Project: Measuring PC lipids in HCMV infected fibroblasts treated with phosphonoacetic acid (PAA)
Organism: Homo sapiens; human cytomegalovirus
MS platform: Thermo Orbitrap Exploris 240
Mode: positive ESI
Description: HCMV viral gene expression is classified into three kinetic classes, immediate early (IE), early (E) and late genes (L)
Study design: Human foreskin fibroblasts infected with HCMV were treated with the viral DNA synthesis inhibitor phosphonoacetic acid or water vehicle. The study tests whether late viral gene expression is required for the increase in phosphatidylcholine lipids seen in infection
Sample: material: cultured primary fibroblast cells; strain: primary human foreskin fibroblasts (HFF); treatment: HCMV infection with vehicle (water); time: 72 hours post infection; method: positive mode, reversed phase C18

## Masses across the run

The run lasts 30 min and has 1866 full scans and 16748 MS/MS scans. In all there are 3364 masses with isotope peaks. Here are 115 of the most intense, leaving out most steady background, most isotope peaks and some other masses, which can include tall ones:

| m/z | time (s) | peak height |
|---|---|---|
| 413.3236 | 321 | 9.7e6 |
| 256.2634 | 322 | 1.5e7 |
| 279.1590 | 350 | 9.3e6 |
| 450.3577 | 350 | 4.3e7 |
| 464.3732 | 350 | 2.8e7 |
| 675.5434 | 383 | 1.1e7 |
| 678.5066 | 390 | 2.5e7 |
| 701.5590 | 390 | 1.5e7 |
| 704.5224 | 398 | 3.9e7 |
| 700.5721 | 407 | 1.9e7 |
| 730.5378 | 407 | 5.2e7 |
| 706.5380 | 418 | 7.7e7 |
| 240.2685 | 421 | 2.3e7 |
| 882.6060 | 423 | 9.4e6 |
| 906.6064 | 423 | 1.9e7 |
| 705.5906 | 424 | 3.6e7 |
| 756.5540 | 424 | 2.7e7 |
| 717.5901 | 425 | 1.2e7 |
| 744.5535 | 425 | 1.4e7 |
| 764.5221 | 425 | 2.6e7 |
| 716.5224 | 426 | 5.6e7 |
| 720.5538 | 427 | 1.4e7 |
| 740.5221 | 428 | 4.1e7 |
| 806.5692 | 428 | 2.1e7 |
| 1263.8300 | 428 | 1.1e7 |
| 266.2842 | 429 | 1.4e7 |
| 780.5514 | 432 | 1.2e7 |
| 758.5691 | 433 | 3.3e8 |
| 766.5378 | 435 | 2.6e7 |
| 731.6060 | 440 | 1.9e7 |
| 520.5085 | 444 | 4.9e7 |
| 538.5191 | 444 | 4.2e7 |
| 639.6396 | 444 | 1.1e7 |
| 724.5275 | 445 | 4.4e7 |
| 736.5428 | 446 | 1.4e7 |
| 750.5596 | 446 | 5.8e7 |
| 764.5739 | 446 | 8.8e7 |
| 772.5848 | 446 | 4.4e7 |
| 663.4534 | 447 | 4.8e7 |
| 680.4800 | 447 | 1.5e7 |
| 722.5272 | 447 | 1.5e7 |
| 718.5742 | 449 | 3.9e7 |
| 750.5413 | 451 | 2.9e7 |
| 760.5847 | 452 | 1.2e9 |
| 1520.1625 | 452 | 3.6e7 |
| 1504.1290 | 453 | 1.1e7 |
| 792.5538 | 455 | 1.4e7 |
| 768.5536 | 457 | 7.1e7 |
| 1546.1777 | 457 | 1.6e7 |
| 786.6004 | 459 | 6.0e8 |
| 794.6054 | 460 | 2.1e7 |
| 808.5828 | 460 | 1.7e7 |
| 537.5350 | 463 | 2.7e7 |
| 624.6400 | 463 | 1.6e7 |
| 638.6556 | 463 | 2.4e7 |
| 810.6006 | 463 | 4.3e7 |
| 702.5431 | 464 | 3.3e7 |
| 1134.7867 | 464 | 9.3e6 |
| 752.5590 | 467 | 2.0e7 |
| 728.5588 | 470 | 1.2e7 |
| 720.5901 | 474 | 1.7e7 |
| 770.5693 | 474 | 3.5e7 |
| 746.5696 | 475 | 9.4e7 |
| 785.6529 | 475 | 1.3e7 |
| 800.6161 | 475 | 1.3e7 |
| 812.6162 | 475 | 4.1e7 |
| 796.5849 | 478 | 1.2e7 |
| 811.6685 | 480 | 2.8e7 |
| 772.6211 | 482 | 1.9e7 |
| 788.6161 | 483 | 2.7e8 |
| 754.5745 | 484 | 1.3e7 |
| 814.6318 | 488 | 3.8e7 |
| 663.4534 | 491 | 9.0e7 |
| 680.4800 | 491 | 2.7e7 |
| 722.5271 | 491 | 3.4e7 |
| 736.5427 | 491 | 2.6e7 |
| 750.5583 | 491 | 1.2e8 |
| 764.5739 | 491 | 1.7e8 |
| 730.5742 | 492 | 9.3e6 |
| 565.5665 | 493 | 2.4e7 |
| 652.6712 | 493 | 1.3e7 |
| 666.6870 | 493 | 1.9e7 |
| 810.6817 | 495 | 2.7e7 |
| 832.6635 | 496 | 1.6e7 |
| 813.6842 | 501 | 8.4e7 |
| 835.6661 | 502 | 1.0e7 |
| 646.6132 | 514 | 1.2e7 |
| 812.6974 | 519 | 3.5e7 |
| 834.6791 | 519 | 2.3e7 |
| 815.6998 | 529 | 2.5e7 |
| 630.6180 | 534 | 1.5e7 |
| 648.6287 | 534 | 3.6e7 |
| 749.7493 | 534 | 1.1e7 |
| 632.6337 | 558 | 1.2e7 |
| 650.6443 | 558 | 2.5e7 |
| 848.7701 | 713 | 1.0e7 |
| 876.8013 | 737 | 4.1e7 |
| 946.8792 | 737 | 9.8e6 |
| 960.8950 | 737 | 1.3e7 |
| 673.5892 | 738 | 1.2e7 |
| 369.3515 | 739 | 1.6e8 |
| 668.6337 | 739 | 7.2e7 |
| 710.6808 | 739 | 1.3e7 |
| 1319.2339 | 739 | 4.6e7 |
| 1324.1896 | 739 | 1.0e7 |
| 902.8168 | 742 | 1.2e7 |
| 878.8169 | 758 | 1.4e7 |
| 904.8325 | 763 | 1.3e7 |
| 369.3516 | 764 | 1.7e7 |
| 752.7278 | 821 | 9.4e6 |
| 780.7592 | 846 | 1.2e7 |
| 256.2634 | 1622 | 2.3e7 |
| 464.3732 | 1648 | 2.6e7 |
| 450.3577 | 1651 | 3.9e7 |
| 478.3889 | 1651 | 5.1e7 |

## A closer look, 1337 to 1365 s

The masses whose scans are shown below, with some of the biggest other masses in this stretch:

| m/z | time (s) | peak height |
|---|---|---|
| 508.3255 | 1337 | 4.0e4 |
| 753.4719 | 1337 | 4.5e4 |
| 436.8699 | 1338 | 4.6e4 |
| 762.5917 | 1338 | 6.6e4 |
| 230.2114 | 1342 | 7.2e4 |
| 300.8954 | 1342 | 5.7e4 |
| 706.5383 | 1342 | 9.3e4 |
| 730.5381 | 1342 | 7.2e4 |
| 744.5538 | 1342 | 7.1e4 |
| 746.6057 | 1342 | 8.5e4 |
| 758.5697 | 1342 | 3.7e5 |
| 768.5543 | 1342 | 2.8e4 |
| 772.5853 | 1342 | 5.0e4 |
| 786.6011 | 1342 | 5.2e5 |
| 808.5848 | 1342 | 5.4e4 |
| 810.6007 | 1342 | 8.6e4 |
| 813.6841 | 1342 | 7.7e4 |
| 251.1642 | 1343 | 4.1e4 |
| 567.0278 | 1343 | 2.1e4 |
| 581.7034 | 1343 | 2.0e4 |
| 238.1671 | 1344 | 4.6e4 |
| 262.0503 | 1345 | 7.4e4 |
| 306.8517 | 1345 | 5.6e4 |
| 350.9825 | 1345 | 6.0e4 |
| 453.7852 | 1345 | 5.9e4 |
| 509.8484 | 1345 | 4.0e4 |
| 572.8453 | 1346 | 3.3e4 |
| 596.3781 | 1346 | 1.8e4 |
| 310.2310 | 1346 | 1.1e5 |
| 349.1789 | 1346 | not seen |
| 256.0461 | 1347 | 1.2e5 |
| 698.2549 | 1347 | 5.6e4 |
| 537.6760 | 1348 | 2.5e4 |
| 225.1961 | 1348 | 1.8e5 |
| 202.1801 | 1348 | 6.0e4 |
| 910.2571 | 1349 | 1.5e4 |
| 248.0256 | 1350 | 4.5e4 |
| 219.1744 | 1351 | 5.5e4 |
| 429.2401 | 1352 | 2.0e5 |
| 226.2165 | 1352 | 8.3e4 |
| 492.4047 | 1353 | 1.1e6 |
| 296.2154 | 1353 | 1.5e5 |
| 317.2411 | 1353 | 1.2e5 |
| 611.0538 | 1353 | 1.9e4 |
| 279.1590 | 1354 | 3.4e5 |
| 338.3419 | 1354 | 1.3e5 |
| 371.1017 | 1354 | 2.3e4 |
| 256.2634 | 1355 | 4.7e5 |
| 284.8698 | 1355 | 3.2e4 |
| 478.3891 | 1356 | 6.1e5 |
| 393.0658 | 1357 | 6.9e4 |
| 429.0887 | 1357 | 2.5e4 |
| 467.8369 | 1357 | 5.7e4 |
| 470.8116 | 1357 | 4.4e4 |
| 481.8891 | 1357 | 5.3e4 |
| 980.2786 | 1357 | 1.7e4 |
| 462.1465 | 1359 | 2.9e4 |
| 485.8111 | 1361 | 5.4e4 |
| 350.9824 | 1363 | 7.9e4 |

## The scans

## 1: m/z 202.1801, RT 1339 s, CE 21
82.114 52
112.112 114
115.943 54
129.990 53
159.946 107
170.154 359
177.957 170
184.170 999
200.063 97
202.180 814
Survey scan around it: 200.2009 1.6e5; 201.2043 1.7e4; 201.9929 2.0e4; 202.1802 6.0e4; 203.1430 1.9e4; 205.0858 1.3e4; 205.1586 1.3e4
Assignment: Ion C11H24NO2+, likely [M+H]+ of C11H23NO2; structure open. Estimated probability 0.95.
Possible structures for C11H23NO2 [M+H]+ (probability): 0.11 11-aminoundecanoicacid, NCCCCCCCCCCC(=O)O; 0.89 none of these
Peaks: 112.112 C7H14N+ (C4H10O2 lost); 170.154 C10H20NO+ (CH4O lost); 184.170 C11H22NO+ (H2O lost); 202.180 C11H24NO2+ precursor

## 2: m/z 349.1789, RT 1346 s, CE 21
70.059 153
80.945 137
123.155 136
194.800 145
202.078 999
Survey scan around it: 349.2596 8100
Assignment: Candidate ion formulas, none certain: C23H25O3+, score 0.13. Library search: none.

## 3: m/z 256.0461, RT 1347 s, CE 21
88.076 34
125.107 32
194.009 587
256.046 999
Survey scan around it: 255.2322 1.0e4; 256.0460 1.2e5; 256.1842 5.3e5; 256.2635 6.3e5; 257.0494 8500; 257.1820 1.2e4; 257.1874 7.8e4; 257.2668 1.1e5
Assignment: Ion formula C11H14NO2S2+; adduct and structure open. A better scan would help confirm this. Estimated probability 0.91. The spectrum may be mixed.
Peaks: 88.076 C4H10NO+; 194.009 C9H8NS2+ (C2H6O2 lost); 256.046 C11H14NO2S2+ precursor

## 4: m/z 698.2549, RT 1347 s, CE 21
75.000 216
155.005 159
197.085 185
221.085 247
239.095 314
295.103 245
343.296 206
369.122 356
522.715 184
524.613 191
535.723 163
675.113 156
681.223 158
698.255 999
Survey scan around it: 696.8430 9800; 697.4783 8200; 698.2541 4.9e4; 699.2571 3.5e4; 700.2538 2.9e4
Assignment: Reads as siloxane background ion. A better scan would help confirm this. Estimated probability 0.93.

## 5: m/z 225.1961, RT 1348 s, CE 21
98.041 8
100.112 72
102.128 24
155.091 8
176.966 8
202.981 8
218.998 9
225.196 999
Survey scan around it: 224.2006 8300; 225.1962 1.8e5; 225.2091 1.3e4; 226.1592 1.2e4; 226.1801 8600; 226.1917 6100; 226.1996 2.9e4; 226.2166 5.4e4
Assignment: Ion C13H25N2O+, likely [M+H]+ of C13H24N2O; structure open. Estimated probability 0.74.
Possible structures for C13H24N2O [M+H]+ (probability): 0.38 Dicyclohexylurea, O=C(NC1CCCCC1)NC1CCCCC1; 0.62 none of these
Peaks: 100.112 C6H14N+; 102.128 C6H16N+; 225.196 C13H25N2O+ precursor

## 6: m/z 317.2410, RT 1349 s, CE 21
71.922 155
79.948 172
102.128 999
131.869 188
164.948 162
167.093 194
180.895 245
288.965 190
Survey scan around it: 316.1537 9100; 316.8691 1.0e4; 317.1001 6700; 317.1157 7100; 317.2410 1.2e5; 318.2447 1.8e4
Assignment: No confident formula. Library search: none.

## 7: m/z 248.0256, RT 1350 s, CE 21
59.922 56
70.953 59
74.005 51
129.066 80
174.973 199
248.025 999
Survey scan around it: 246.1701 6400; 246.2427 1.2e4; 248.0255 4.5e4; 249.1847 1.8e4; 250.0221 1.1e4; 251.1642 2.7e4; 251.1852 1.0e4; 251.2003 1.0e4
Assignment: [M+H]+ of C8H10ClN3O2S; a weak lead is Thiamethoxam urea, CN1COCN(Cc2cnc(Cl)s2)C1=O or something close to it. Estimated probability 0.67.
Possible structures for C8H10ClN3O2S [M+H]+ (probability): 0.42 Thiamethoxam urea, CN1COCN(Cc2cnc(Cl)s2)C1=O; 0.58 none of these
Peaks: 74.005 C2H4NS+; 129.066 C5H9N2O2+; 174.973 C5H4ClN2OS+ (C3H7NO lost); 248.025 C8H11ClN3O2S+ precursor

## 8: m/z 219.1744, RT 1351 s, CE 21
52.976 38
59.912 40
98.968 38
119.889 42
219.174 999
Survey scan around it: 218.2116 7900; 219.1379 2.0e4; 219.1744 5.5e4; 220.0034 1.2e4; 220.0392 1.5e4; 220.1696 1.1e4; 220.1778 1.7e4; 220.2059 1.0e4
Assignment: Ion formula probably C15H23O+. A better scan would help confirm this.

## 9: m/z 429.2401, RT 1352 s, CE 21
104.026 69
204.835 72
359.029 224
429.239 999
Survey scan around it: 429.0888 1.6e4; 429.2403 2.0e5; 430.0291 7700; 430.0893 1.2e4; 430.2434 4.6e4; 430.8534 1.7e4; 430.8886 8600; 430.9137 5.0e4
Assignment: Reads as siloxane background ion. A better scan would help confirm this. Estimated probability 0.93.

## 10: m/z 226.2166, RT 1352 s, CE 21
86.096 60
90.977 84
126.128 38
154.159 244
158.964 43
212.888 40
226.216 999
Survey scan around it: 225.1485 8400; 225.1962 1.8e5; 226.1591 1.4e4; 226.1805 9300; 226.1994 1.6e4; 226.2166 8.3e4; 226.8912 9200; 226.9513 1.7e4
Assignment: Ion formula probably C14H28NO+. Estimated probability 0.51.
Peaks: 86.096 C5H12N+; 126.128 C8H16N+; 154.159 C10H20N+ (C4H8O lost); 226.216 C14H28NO+ precursor

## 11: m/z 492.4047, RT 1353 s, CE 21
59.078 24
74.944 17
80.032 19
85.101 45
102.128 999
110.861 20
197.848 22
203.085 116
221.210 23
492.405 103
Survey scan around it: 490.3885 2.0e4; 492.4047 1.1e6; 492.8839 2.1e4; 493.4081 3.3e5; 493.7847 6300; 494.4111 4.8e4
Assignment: Ion formula probably C30H54NO4+. A better scan would help confirm this. Estimated probability 0.80.
Peaks: 85.101 C6H13+; 492.405 C30H54NO4+ precursor

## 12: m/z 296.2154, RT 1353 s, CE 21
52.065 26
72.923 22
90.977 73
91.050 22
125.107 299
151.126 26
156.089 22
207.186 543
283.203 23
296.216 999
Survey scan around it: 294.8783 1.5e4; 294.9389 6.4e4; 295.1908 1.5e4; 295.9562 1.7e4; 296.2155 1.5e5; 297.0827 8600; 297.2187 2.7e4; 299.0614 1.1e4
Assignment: Candidate ion formulas, none certain: C16H30N3S+, score 0.58. If C16H30N3S+: assigned product ions: 207.186 C13H23N2+, 125.107 C7H13N2+. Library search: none.

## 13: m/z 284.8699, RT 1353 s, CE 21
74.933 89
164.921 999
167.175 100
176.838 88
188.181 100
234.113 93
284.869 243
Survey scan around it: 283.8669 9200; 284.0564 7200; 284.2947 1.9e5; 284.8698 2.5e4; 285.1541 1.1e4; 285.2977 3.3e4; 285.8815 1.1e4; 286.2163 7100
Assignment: Reads as inorganic or metal-containing ion. Estimated probability 0.65. The spectrum may be mixed.

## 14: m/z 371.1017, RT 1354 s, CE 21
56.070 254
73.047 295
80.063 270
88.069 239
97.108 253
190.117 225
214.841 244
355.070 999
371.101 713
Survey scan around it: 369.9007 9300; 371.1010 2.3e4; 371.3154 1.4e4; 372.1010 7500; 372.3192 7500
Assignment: Reads as siloxane background ion. A better scan would help confirm this. Estimated probability 0.93.

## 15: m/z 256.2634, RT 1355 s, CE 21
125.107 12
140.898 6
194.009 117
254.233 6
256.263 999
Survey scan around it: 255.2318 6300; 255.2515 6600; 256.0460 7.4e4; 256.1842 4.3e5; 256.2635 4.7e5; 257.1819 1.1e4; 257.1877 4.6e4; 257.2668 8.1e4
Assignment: Ion formula probably C16H34NO+. The spectrum may be mixed.

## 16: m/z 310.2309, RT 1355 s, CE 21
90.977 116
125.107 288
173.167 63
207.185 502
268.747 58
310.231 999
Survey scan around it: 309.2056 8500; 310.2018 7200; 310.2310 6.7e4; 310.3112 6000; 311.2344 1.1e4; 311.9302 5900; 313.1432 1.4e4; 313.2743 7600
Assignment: Ion formula probably C17H32N3S+. Estimated probability 0.56.
Possible structures for C17H31N3S [M+H]+ (probability): 0.46 N,N'-dicyclohexylthiomorpholine-4-carboximidamide, C1CCC(N=C(NC2CCCCC2)N2CCSCC2)CC1; 0.54 none of these
Peaks: 125.107 C7H13N2+; 207.185 C13H23N2+; 310.231 C17H32N3S+ precursor

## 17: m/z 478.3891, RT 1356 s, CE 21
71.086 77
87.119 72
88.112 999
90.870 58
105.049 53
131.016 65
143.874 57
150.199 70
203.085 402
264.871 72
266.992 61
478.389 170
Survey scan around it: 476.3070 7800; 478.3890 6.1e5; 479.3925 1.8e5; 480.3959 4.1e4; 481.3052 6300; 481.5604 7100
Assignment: Ion formula probably C29H52NO4+. A better scan would help confirm this. Estimated probability 0.88.
Peaks: 71.086 C5H11+; 88.112 C5H14N+; 478.389 C29H52NO4+ precursor

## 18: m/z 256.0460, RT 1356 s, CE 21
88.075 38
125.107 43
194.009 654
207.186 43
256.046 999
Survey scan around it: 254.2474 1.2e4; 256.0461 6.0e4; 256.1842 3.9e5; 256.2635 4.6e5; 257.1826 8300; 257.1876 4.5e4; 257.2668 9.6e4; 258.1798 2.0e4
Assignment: Ion formula C11H14NO2S2+; adduct and structure open. A better scan would help confirm this. Estimated probability 0.91. The spectrum may be mixed.
Peaks: 88.075 C4H10NO+; 194.009 C9H8NS2+ (C2H6O2 lost); 256.046 C11H14NO2S2+ precursor

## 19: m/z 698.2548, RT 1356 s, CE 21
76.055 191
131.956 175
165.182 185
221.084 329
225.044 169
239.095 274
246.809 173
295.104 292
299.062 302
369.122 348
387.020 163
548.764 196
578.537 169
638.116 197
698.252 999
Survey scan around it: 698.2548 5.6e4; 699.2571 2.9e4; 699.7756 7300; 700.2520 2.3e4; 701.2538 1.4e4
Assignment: Reads as siloxane background ion. A better scan would help confirm this. Estimated probability 0.93.

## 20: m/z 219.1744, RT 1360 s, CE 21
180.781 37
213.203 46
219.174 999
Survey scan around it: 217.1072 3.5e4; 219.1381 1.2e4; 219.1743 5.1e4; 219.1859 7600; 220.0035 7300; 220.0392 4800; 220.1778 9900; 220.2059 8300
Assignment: Ion formula probably C15H23O+. A better scan would help confirm this.

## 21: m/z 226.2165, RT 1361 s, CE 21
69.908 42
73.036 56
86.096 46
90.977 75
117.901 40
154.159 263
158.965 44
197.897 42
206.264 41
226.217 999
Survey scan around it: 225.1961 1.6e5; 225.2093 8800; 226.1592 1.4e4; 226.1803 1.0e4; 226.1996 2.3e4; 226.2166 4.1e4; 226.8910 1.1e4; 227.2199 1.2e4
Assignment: Ion formula C14H28NO+; adduct and structure open. A better scan would help confirm this. The spectrum may be mixed.

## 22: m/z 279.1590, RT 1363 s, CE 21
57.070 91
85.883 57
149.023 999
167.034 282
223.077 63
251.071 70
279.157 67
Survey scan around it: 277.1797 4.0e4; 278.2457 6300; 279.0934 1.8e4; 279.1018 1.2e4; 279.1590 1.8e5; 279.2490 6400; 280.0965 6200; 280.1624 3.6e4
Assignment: [M+H]+ of C16H22O4; best candidate, uncertain: MEHP, CCCCC(CC)COC(=O)c1ccccc1C(=O)O. Estimated probability 0.66.
Possible structures for C16H22O4 [M+H]+ (probability): 0.66 MEHP, CCCCC(CC)COC(=O)c1ccccc1C(=O)O; 0.04 Octyl hydrogen phthalate, CCCCCCCCOC(=O)c1ccccc1C(=O)O; 0.30 none of these
Peaks: 57.070 C4H9+; 149.023 C8H5O3+; 167.034 C8H7O4+; 279.157 C16H23O4+ precursor

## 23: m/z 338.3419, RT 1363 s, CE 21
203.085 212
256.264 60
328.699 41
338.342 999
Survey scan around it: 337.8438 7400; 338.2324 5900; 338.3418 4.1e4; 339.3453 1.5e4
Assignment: Ion formula probably C22H44NO+. A better scan would help confirm this.

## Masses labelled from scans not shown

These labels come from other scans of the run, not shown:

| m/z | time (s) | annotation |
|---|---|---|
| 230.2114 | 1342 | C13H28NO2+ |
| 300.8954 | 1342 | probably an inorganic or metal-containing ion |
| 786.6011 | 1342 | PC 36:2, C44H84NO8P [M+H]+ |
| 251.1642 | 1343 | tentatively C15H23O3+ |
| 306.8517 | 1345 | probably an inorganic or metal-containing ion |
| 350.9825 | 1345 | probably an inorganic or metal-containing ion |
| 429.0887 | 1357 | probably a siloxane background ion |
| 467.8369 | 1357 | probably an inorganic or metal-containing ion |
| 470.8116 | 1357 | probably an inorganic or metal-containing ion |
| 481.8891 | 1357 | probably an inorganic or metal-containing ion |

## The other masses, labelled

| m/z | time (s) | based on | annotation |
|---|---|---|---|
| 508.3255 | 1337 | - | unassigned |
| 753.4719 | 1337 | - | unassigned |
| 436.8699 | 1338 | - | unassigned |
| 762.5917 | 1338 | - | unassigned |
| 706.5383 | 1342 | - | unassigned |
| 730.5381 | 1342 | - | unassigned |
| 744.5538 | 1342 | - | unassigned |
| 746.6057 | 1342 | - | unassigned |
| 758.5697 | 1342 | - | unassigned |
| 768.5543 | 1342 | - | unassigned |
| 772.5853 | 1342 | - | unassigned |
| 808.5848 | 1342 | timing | probably [M+Na]+ of the molecule that gives 786.6011 (PC 36:2) |
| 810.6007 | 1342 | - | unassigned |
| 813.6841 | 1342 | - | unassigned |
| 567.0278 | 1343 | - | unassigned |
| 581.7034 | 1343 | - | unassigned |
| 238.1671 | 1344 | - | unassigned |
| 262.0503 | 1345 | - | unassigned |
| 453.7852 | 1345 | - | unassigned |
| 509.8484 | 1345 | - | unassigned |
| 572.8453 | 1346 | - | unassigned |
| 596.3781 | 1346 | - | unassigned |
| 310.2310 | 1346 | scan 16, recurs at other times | tentatively C17H32N3S+ (perhaps background, or a peak's tail) |
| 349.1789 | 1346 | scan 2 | unassigned |
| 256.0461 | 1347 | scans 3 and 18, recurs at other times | probably C11H14NO2S2+ (the spectrum may be mixed) (perhaps background, or a peak's tail) |
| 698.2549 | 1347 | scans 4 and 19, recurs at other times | probably a siloxane background ion (perhaps background, or a peak's tail) |
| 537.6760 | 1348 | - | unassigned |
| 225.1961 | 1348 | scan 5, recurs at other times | probably C13H24N2O [M+H]+ (perhaps background, or a peak's tail) |
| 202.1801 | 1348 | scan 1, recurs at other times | probably C11H23NO2 [M+H]+ (perhaps background, or a peak's tail) |
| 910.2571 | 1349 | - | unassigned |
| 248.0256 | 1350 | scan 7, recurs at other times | tentatively Thiamethoxam urea or an isomer, C8H10ClN3O2S [M+H]+ (perhaps background, or a peak's tail) |
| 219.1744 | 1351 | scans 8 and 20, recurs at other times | tentatively C15H23O+ (perhaps background, or a peak's tail) |
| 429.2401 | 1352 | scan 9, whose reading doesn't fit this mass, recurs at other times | unassigned (perhaps background, or a peak's tail) |
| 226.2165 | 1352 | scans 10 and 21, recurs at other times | tentatively C14H28NO+ (perhaps background, or a peak's tail) |
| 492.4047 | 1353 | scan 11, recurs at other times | tentatively C30H54NO4+ (perhaps background, or a peak's tail) |
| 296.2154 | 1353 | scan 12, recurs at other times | unassigned (perhaps background, or a peak's tail) |
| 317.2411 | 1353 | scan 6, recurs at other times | unassigned (perhaps background, or a peak's tail) |
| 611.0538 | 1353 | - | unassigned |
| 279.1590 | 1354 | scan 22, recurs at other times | tentatively MEHP, C16H22O4 [M+H]+, usually a lab contaminant (perhaps background, or a peak's tail) |
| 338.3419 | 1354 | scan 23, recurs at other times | tentatively C22H44NO+ (perhaps background, or a peak's tail) |
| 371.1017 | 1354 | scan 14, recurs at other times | probably a siloxane background ion (perhaps background, or a peak's tail) |
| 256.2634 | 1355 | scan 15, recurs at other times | tentatively C16H34NO+ (the spectrum may be mixed) (perhaps background, or a peak's tail) |
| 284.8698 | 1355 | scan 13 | probably an inorganic or metal-containing ion |
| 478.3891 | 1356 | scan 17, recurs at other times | tentatively C29H52NO4+ (perhaps background, or a peak's tail) |
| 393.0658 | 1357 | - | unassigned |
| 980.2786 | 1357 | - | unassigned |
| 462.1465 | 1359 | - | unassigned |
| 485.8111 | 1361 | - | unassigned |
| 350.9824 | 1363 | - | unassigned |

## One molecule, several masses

- At 1342 s, 2 masses probably come from one molecule, PC 36:2 (C44H84NO8P): 786.6011 [M+H]+ and 808.5848 [M+Na]+.